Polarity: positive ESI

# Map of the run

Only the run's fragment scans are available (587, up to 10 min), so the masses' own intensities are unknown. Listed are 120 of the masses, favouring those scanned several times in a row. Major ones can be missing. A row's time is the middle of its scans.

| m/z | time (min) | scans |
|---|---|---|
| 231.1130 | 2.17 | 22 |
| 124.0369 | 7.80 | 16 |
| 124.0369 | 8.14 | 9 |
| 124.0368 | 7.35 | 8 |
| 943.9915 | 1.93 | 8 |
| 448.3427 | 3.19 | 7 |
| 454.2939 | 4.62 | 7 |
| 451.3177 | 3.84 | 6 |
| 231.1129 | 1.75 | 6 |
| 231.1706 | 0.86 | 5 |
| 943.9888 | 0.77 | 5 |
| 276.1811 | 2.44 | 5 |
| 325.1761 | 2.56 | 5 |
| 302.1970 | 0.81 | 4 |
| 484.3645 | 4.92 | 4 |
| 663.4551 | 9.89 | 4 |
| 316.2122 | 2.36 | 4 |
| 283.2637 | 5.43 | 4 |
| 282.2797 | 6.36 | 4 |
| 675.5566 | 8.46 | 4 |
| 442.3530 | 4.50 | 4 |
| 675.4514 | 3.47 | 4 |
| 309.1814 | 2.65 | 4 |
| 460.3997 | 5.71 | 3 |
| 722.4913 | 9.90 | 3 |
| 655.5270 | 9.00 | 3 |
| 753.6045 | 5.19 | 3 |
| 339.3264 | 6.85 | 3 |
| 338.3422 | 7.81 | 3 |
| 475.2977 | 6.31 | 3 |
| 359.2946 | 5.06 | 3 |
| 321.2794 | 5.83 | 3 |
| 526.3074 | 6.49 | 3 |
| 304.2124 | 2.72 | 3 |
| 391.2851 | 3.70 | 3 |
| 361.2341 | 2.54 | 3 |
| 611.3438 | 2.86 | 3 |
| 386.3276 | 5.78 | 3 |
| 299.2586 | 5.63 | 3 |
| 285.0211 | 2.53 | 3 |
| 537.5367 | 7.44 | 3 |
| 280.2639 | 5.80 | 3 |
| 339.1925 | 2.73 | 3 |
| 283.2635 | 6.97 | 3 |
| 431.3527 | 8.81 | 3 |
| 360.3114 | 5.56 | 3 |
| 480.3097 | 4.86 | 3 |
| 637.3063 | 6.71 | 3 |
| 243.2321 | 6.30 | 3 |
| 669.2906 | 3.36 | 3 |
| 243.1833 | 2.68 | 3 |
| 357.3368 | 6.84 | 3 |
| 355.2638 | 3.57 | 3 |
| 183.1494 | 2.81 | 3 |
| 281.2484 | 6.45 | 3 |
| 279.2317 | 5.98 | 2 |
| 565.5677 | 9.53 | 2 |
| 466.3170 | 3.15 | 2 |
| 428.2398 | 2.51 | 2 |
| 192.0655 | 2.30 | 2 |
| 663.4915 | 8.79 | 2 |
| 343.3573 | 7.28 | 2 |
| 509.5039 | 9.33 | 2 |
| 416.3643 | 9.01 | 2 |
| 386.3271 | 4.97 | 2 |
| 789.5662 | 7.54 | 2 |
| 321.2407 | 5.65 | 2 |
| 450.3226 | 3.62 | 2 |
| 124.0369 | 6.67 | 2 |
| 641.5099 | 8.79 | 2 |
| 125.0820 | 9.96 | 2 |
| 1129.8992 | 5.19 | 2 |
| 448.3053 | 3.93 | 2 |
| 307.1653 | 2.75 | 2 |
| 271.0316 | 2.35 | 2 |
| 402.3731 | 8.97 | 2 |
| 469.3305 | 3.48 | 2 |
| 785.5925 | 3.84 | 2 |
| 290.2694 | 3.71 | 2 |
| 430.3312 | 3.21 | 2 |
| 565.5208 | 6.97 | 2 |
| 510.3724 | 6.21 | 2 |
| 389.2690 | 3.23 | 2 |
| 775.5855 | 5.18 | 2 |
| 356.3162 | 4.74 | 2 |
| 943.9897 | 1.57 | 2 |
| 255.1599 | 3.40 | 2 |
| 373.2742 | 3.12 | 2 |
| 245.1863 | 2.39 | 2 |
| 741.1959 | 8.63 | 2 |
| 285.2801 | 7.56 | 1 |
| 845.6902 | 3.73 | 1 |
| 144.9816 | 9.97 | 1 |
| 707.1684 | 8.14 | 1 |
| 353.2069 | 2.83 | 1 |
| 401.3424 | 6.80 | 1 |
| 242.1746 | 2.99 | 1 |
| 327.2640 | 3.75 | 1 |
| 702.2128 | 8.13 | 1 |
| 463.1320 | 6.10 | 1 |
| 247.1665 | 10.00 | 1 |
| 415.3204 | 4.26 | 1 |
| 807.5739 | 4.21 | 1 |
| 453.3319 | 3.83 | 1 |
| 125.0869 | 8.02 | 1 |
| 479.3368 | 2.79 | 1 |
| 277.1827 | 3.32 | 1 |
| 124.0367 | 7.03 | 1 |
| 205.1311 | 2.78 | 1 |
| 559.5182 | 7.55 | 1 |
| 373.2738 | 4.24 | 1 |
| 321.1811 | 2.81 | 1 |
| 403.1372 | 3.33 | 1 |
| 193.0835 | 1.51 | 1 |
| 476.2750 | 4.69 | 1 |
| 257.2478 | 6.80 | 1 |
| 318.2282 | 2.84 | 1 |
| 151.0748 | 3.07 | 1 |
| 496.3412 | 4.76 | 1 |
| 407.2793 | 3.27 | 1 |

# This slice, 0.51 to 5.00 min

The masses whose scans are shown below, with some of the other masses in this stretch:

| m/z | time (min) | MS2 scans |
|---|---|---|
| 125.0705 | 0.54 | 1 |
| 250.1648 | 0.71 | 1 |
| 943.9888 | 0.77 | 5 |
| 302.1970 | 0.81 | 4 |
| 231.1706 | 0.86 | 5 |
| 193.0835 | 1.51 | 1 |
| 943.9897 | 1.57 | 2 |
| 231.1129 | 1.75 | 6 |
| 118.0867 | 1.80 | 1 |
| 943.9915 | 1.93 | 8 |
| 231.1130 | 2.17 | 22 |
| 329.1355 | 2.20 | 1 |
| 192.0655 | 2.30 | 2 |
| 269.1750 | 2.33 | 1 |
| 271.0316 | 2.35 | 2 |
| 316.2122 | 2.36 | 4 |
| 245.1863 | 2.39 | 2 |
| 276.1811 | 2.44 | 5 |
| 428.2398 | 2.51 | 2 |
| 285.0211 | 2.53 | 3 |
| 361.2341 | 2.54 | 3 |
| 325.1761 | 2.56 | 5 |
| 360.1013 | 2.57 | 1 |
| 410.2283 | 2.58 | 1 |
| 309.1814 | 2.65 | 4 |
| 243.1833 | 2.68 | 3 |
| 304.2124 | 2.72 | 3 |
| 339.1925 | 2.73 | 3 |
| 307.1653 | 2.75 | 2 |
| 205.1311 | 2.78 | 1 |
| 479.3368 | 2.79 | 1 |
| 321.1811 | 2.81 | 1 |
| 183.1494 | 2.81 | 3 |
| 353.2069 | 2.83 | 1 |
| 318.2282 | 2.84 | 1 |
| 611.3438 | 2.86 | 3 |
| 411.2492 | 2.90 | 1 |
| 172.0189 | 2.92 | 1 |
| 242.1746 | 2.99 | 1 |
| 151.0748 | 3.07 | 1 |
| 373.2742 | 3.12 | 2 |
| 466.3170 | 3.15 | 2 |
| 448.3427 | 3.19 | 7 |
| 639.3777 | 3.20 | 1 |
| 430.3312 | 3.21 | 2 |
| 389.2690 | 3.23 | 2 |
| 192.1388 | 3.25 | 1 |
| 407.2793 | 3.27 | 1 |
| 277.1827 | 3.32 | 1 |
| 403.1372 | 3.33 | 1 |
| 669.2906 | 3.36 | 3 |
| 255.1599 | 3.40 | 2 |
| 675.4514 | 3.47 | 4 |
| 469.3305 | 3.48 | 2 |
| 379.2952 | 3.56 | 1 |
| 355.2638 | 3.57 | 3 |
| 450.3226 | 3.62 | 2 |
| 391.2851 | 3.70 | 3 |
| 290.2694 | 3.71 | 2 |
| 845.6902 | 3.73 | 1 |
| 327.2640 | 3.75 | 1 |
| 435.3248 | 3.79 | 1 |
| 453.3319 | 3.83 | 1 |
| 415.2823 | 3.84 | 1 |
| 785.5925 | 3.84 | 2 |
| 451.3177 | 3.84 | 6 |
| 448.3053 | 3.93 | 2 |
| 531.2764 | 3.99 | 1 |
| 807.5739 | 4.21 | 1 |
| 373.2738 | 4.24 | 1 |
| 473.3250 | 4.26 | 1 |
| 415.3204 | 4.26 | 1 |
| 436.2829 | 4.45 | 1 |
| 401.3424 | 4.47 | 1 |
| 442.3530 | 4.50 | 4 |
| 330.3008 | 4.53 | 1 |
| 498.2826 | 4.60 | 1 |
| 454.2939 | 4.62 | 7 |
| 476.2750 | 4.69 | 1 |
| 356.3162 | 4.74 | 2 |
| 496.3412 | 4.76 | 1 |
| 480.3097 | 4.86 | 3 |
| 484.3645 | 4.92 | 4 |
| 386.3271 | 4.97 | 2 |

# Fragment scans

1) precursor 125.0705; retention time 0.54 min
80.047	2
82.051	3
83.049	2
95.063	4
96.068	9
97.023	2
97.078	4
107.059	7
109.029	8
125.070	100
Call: Likely formula C6H8N2O ([M+H]+, ion C6H9N2O+).

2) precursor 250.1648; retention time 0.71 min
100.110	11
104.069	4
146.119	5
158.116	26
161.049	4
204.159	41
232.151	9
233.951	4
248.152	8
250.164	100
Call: Likely formula C11H23NO5 ([M+H]+, ion C11H24NO5+).

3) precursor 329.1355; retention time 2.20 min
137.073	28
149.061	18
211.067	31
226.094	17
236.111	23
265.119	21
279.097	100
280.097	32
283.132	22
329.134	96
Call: The ion is C14H21N2O7+. A better scan would help confirm this.

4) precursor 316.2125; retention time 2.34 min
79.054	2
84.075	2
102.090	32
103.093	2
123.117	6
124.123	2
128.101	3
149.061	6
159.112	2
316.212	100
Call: Best ion formula, uncertain: C16H30NO5+. Confidence 0.54.
Annotated peaks: 79.054 C6H7+; 102.090 C5H12NO+; 123.117 C9H15+; 149.061 C9H9O2+; 316.212 precursor

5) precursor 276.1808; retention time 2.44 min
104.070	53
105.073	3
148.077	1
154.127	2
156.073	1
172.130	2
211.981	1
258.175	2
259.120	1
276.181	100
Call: Best ion formula, uncertain: C13H26NO5+. A better scan would help confirm this. Confidence 0.76.
Annotated peaks: 104.070 C4H10NO2+; 276.181 precursor

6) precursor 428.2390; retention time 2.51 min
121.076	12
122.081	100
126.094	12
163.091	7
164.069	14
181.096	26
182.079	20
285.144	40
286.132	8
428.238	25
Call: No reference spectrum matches. No confident formula. Fragments with one fitting formula: 122.081 C4H12NO3+, 121.076 C7H9N2+.

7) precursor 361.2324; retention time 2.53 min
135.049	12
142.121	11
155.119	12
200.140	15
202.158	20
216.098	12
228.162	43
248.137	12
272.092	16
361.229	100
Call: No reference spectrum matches. No confident formula. Fragments with one fitting formula: 155.119 C8H15N2O+.

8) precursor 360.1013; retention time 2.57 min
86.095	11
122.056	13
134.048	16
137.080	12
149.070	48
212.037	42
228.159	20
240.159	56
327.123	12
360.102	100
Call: The ion is C17H18N3O4S+. Confidence 0.95. Class: Benzimidazoles. A better scan would help confirm this.
Annotated peaks: 134.048 C7H6N2O+•; 149.070 C8H9N2O+; 212.037 C9H10NO3S+; 327.123 C17H17N3O4+•; 360.102 precursor

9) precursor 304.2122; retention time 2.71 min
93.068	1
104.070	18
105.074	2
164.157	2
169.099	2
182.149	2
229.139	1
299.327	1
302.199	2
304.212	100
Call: Best ion formula, uncertain: C15H30NO5+. A better scan would help confirm this. Confidence 0.72.
Ranked candidates for C15H29NO5 [M+H]+: CCCCCC=CCOCC[N+](CO)(CO)C(C)C(=O)[O-]: 0.06; CCCCCCC=COCC[N+](CO)(CO)C(C)C(=O)[O-]: 0.05; CCCCC=CCCOCC[N+](CO)(CO)C(C)C(=O)[O-]: 0.04; CCCC=CCCCOCC[N+](CO)(CO)C(C)C(=O)[O-]: 0.04; CC=CCCCCCOCC[N+](CO)(CO)C(C)C(=O)[O-]: 0.03; other: 0.78
Annotated peaks: 104.070 C4H10NO2+; 304.212 precursor

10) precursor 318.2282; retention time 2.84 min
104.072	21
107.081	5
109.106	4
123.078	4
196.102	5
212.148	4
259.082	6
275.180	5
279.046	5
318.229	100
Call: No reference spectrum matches. No confident formula. Fragments with one fitting formula: 107.081 C3H11N2O2+, 104.072 C4H10NO2+.

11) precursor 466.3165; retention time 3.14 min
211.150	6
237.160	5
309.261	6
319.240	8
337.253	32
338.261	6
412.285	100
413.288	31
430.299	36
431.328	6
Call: [M+H]+ of C26H43NO6; probably glycocholic acid, CC(CCC(=O)NCC(=O)O)C1CCC2C3C(O)CC4CC(O)CCC4(C)C3CC(O)C12C or a near isomer. Confidence 0.87. Class: Steroids and steroid derivatives. A better scan would help confirm this.
Ranked candidates for C26H43NO6 [M+H]+: glycocholic acid, CC(CCC(=O)NCC(=O)O)C1CCC2C3C(O)CC4CC(O)CCC4(C)C3CC(O)C12C: 0.43; CC(CCC(=O)NCC(=O)O)C1CCC2C3(O)CCC4CC(O)CCC4(C)C3CC(O)C12C: 0.07; glycohyocholic acid, CC(CCC(=O)NCC(=O)O)C1CCC2C3C(O)C(O)C4CC(O)CCC4(C)C3CCC12C: 0.03; other: 0.47
Annotated peaks: 319.240 C24H31+; 337.253 C24H33O+; 412.285 C26H38NO3+

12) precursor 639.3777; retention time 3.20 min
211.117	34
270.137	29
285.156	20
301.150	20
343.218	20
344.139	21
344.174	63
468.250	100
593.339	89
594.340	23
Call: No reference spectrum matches. No confident formula. Neutral losses: C2H6O to 593.339.

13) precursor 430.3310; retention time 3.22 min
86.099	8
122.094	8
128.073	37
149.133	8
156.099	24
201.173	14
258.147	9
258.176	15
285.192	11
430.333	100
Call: Best ion formula, uncertain: C27H44NO3+. A better scan would help confirm this.

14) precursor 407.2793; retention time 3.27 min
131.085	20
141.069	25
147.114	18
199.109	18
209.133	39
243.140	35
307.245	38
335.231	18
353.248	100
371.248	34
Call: Likely formula C24H38O5 ([M+H]+, ion C24H39O5+). Some main peaks are unassigned, so the spectrum may be mixed.

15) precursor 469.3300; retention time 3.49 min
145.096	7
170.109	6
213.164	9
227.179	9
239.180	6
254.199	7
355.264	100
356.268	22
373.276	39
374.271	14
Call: Likely formula C25H41NO6 ([M+NH4]+, ion C25H45N2O6+). A better scan would help confirm this. Confidence 0.78.
Ranked candidates for C25H41NO6 [M+NH4]+: CC(CCC(=O)O)C1CCC2C3C(O)CC4CC(OC(N)=O)CCC4(C)C3CC(O)C12C (in silico): 0.16; other: 0.84
Annotated peaks: 145.096 C6H13N2O2+; 213.164 C16H21+; 227.179 C17H23+; 239.180 C18H23+; 355.264 C24H35O2+; 373.276 C24H37O3+; 374.271 C23H36NO3+

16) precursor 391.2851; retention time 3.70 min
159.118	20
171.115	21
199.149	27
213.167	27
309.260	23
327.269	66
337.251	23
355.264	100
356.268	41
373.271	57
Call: Formula C24H38O4, ion [M+H]+. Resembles 12-Ketolithocholic acid (CC(CCC(=O)O)C1CCC2C3CCC4CC(O)CCC4(C)C3CC(=O)C12C) but not peak for peak; possibly an isomer. Class: Lipids and lipid-like molecules > Steroids and steroid derivatives.
Annotated peaks: 199.149 C15H19+; 327.269 C23H35O+; 337.251 C24H33O+; 355.264 C24H35O2+; 373.271 C24H37O3+

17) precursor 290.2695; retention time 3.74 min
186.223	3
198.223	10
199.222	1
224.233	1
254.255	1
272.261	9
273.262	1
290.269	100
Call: Best ion formula, uncertain: C16H36NO3+. A better scan would help confirm this.

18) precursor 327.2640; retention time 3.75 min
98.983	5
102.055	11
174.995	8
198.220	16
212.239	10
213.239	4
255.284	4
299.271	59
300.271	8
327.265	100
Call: Best ion formula, uncertain: C18H35N2O3+. A better scan would help confirm this. Confidence 0.72.
Annotated peaks: 102.055 C4H8NO2+; 212.239 C14H30N+; 299.271 C17H35N2O2+; 327.265 precursor

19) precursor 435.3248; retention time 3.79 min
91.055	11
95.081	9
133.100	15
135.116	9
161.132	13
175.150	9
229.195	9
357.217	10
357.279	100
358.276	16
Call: Best ion formula, uncertain: C30H43O2+. Confidence 0.84.
Annotated peaks: 91.055 C7H7+; 133.100 C10H13+; 135.116 C10H15+; 161.132 C12H17+; 229.195 C17H25+; 357.279 C24H37O2+

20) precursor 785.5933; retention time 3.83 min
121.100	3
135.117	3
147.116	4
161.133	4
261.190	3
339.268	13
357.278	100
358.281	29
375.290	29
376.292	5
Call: The ion is C48H81O8+. Confidence 1.00.
Annotated peaks: 147.116 C11H15+; 339.268 C24H35O+; 357.278 C24H37O2+; 375.290 C24H39O3+

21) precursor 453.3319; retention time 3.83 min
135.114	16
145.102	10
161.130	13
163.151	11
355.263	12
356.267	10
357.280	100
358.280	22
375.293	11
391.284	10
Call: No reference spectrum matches. No confident formula. Fragments with one fitting formula: 145.102 C11H13+.

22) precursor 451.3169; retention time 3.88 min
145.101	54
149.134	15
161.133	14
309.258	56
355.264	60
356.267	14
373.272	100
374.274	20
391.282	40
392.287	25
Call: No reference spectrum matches. Tentative formulas, best first: C25H43N2O5+ 0.48. Neutral losses: C6H6 to 373.272. Fragments with one fitting formula: 161.133 C12H17+, 149.134 C11H17+, 145.101 C11H13+.

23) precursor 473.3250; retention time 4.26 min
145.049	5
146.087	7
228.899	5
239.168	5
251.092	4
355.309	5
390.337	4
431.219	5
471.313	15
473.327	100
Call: Best ion formula, uncertain: C29H45O5+. A better scan would help confirm this.

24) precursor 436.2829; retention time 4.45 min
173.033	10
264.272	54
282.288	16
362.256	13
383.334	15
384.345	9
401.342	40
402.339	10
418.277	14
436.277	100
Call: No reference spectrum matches. No confident formula.

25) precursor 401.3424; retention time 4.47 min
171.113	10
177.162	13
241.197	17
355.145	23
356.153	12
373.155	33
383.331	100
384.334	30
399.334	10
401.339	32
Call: The ion is C27H45O2+.

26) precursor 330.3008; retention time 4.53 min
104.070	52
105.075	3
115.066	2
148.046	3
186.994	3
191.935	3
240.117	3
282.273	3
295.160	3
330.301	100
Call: Best ion formula, uncertain: C19H40NO3+. Confidence 0.76.
Annotated peaks: 104.070 C4H10NO2+; 330.301 precursor

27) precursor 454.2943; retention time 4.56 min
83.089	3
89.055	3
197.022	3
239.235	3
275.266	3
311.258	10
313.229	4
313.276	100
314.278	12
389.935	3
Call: lysophosphatidylethanolamine; LPE 16:0; C21H44NO7P; [M+H]+.
Annotated peaks: 311.258 C19H35O3+

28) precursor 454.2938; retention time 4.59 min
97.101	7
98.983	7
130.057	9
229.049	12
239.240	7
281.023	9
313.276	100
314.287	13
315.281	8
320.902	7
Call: [M+H]+ of LPE 16:0, C21H44NO7P (rule-based lipid annotation). The spectrum gives chain length, not branching or attachment site.
Annotated peaks: 97.101 C7H13+; 98.983 H4O4P+

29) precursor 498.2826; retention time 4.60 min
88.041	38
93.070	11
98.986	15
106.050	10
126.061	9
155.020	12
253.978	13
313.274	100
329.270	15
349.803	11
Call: Likely the lipid LPS 16:0 (C22H44NO9P, [M+H]+). Confidence 0.76.
Annotated peaks: 93.070 C7H9+; 106.050 C3H8NO3+; 155.020 C6H5NO4+•; 313.274 C19H37O3+; 329.270 C19H37O4+

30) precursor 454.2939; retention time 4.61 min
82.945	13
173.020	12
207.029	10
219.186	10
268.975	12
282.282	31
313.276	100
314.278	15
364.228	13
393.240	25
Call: LPE 16:0, C21H44NO7P, [M+H]+; lysophosphatidylethanolamine by its class-specific fragments.
Annotated peaks: 173.020 C3H10O6P+; 313.276 C19H37O3+; 393.240 C19H38O6P+

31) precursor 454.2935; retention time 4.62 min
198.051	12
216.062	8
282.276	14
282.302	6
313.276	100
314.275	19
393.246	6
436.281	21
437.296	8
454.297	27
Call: LPE 16:0, C21H44NO7P, [M+H]+; lysophosphatidylethanolamine by its class-specific fragments. The spectrum gives chain length, not branching or attachment site.
Annotated peaks: 198.051 C5H13NO5P+; 216.062 C5H15NO6P+; 436.281 C21H43NO6P+; 454.297 precursor

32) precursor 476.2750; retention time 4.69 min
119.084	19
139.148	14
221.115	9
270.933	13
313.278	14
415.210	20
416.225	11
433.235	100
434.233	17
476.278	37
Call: Elutes with scan 27, and together they fit one molecule, C21H44NO7P, as [M+H]+ there and [M+Na]+ here. Likely the lipid LPE 16:0 (C21H44NO7P, [M+Na]+). Confidence 0.76.
Annotated peaks: 139.148 C10H19+; 433.235 C19H39NaO7P+; 476.278 precursor

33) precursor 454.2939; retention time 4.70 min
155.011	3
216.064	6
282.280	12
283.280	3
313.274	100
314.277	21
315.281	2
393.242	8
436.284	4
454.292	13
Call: Lipid: LPE 16:0 (C21H44NO7P, [M+H]+). The spectrum gives chain length, not branching or attachment site.
Annotated peaks: 216.064 C5H15NO6P+; 282.280 C18H36NO+; 313.274 C19H37O3+; 393.242 C19H38O6P+; 454.292 precursor

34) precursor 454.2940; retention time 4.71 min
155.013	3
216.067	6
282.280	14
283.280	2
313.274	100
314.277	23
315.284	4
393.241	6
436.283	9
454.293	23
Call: Level 3: LPE 16:0 | C21H44NO7P | [M+H]+. Branching and the place of the chain on the backbone are not determined.
Annotated peaks: 282.280 C18H36NO+; 313.274 C19H37O3+; 393.241 C19H38O6P+; 436.283 C21H43NO6P+; 454.293 precursor

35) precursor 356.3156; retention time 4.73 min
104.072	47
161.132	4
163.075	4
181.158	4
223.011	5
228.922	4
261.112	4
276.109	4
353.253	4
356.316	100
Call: Best ion formula, uncertain: C21H42NO3+.

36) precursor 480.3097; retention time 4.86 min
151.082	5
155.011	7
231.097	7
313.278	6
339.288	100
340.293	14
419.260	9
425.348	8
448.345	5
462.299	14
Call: Level 3: LPE 18:1 | C23H46NO7P | [M+H]+. The chain is known only by its carbons and double bonds.
Annotated peaks: 155.011 C3H8O5P+; 339.288 C21H39O3+; 462.299 C23H45NO6P+

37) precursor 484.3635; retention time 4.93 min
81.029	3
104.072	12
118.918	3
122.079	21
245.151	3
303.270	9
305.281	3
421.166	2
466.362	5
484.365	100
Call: Best ion formula, uncertain: C27H50NO6+. A better scan would help confirm this.

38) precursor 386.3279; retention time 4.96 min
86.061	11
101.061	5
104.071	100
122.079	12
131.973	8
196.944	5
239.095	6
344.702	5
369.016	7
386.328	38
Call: The ion is C22H44NO4+. Confidence 0.90.
Annotated peaks: 86.061 C4H8NO+; 104.071 C4H10NO2+; 386.328 precursor

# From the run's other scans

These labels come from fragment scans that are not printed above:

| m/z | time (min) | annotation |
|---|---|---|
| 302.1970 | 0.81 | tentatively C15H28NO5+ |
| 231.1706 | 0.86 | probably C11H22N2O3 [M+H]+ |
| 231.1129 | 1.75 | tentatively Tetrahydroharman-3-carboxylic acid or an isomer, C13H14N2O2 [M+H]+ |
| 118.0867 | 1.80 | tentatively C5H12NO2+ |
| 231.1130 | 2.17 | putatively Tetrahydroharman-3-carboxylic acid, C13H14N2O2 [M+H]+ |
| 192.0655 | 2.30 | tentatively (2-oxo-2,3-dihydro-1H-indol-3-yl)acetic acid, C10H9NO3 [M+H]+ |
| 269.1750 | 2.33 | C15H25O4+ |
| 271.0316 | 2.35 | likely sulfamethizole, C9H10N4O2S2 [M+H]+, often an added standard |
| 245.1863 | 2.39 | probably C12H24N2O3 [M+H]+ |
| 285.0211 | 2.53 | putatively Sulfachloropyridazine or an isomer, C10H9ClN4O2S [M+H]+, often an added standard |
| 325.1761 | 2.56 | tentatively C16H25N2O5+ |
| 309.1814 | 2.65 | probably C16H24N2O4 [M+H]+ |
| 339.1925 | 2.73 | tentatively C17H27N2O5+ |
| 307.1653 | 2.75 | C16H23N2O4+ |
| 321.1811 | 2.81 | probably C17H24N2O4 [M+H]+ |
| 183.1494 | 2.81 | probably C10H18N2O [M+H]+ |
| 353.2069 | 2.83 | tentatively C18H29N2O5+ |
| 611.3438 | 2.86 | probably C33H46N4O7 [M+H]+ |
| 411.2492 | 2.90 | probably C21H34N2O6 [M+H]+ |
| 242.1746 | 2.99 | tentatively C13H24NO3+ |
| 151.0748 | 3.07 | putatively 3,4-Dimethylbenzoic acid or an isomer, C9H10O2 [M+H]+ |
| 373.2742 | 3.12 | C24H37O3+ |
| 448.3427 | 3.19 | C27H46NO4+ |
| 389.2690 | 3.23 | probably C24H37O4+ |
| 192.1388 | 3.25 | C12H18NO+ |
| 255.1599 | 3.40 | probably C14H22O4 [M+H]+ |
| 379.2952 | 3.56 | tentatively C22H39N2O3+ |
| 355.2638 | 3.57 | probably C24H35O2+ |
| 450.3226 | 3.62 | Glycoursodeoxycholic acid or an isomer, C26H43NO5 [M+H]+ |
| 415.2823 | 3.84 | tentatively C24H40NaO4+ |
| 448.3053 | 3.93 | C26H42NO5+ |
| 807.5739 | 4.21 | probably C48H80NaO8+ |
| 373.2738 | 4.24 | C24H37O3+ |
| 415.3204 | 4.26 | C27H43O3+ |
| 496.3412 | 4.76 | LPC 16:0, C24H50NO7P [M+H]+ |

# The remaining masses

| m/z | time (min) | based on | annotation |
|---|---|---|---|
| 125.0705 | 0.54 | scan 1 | probably C6H8N2O [M+H]+ |
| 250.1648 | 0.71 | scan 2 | probably C11H23NO5 [M+H]+ |
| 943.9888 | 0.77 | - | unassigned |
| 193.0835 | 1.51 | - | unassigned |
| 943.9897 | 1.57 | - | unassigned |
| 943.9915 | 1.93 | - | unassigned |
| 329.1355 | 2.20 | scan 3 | probably C14H21N2O7+ |
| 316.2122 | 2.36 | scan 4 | tentatively C16H30NO5+ |
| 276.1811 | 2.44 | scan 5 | tentatively C13H26NO5+ |
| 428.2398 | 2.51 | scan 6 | unassigned |
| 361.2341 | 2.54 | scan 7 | unassigned |
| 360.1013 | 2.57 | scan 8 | probably C17H18N3O4S+ |
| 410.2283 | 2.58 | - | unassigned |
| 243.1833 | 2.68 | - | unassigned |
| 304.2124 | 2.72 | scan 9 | tentatively C15H30NO5+ |
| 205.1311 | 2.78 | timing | probably [M+Na]+ of the molecule that gives 183.1494 (C10H18N2O) |
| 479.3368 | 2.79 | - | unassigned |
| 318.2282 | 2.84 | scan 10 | unassigned |
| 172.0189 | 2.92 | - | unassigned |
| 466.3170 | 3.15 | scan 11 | likely glycocholic acid or an isomer, C26H43NO6 [M+H]+ |
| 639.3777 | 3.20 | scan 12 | unassigned |
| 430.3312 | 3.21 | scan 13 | tentatively C27H44NO3+ |
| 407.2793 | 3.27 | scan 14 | probably C24H38O5 [M+H]+ (the spectrum may be mixed) |
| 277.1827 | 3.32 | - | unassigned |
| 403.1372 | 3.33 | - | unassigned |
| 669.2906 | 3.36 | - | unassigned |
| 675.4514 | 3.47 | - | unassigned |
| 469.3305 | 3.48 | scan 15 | probably C25H41NO6 [M+NH4]+ |
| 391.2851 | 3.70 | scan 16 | tentatively 12-Ketolithocholic acid or an isomer, C24H38O4 [M+H]+ |
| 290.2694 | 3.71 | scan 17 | tentatively C16H36NO3+ |
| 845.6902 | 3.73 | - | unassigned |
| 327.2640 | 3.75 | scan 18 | tentatively C18H35N2O3+ |
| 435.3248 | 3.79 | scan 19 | tentatively C30H43O2+ |
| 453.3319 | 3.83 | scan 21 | unassigned |
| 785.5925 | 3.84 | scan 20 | C48H81O8+ |
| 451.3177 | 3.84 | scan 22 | unassigned |
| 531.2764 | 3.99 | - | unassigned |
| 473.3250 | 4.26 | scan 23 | tentatively C29H45O5+ |
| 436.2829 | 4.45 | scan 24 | unassigned |
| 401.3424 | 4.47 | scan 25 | probably C27H45O2+ |
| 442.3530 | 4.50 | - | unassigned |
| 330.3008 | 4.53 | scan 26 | tentatively C19H40NO3+ |
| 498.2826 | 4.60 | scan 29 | likely LPS 16:0, C22H44NO9P [M+H]+ |
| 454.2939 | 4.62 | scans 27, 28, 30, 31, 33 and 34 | LPE 16:0, C21H44NO7P [M+H]+ |
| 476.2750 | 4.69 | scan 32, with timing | probably [M+Na]+ of the molecule that gives 454.2939 (LPE 16:0) |
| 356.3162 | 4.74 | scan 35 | tentatively C21H42NO3+ |
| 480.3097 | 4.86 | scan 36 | LPE 18:1, C23H46NO7P [M+H]+ |
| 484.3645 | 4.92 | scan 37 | tentatively C27H50NO6+ |
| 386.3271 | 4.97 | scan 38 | C22H44NO4+ |

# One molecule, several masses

- At 2.81 min, 2 masses probably come from one molecule, C10H18N2O: 183.1494 [M+H]+ and 205.1311 [M+Na]+.
- At 4.62 min, 2 masses probably come from one molecule, LPE 16:0 (C21H44NO7P): 454.2939 [M+H]+ and 476.2750 [M+Na]+.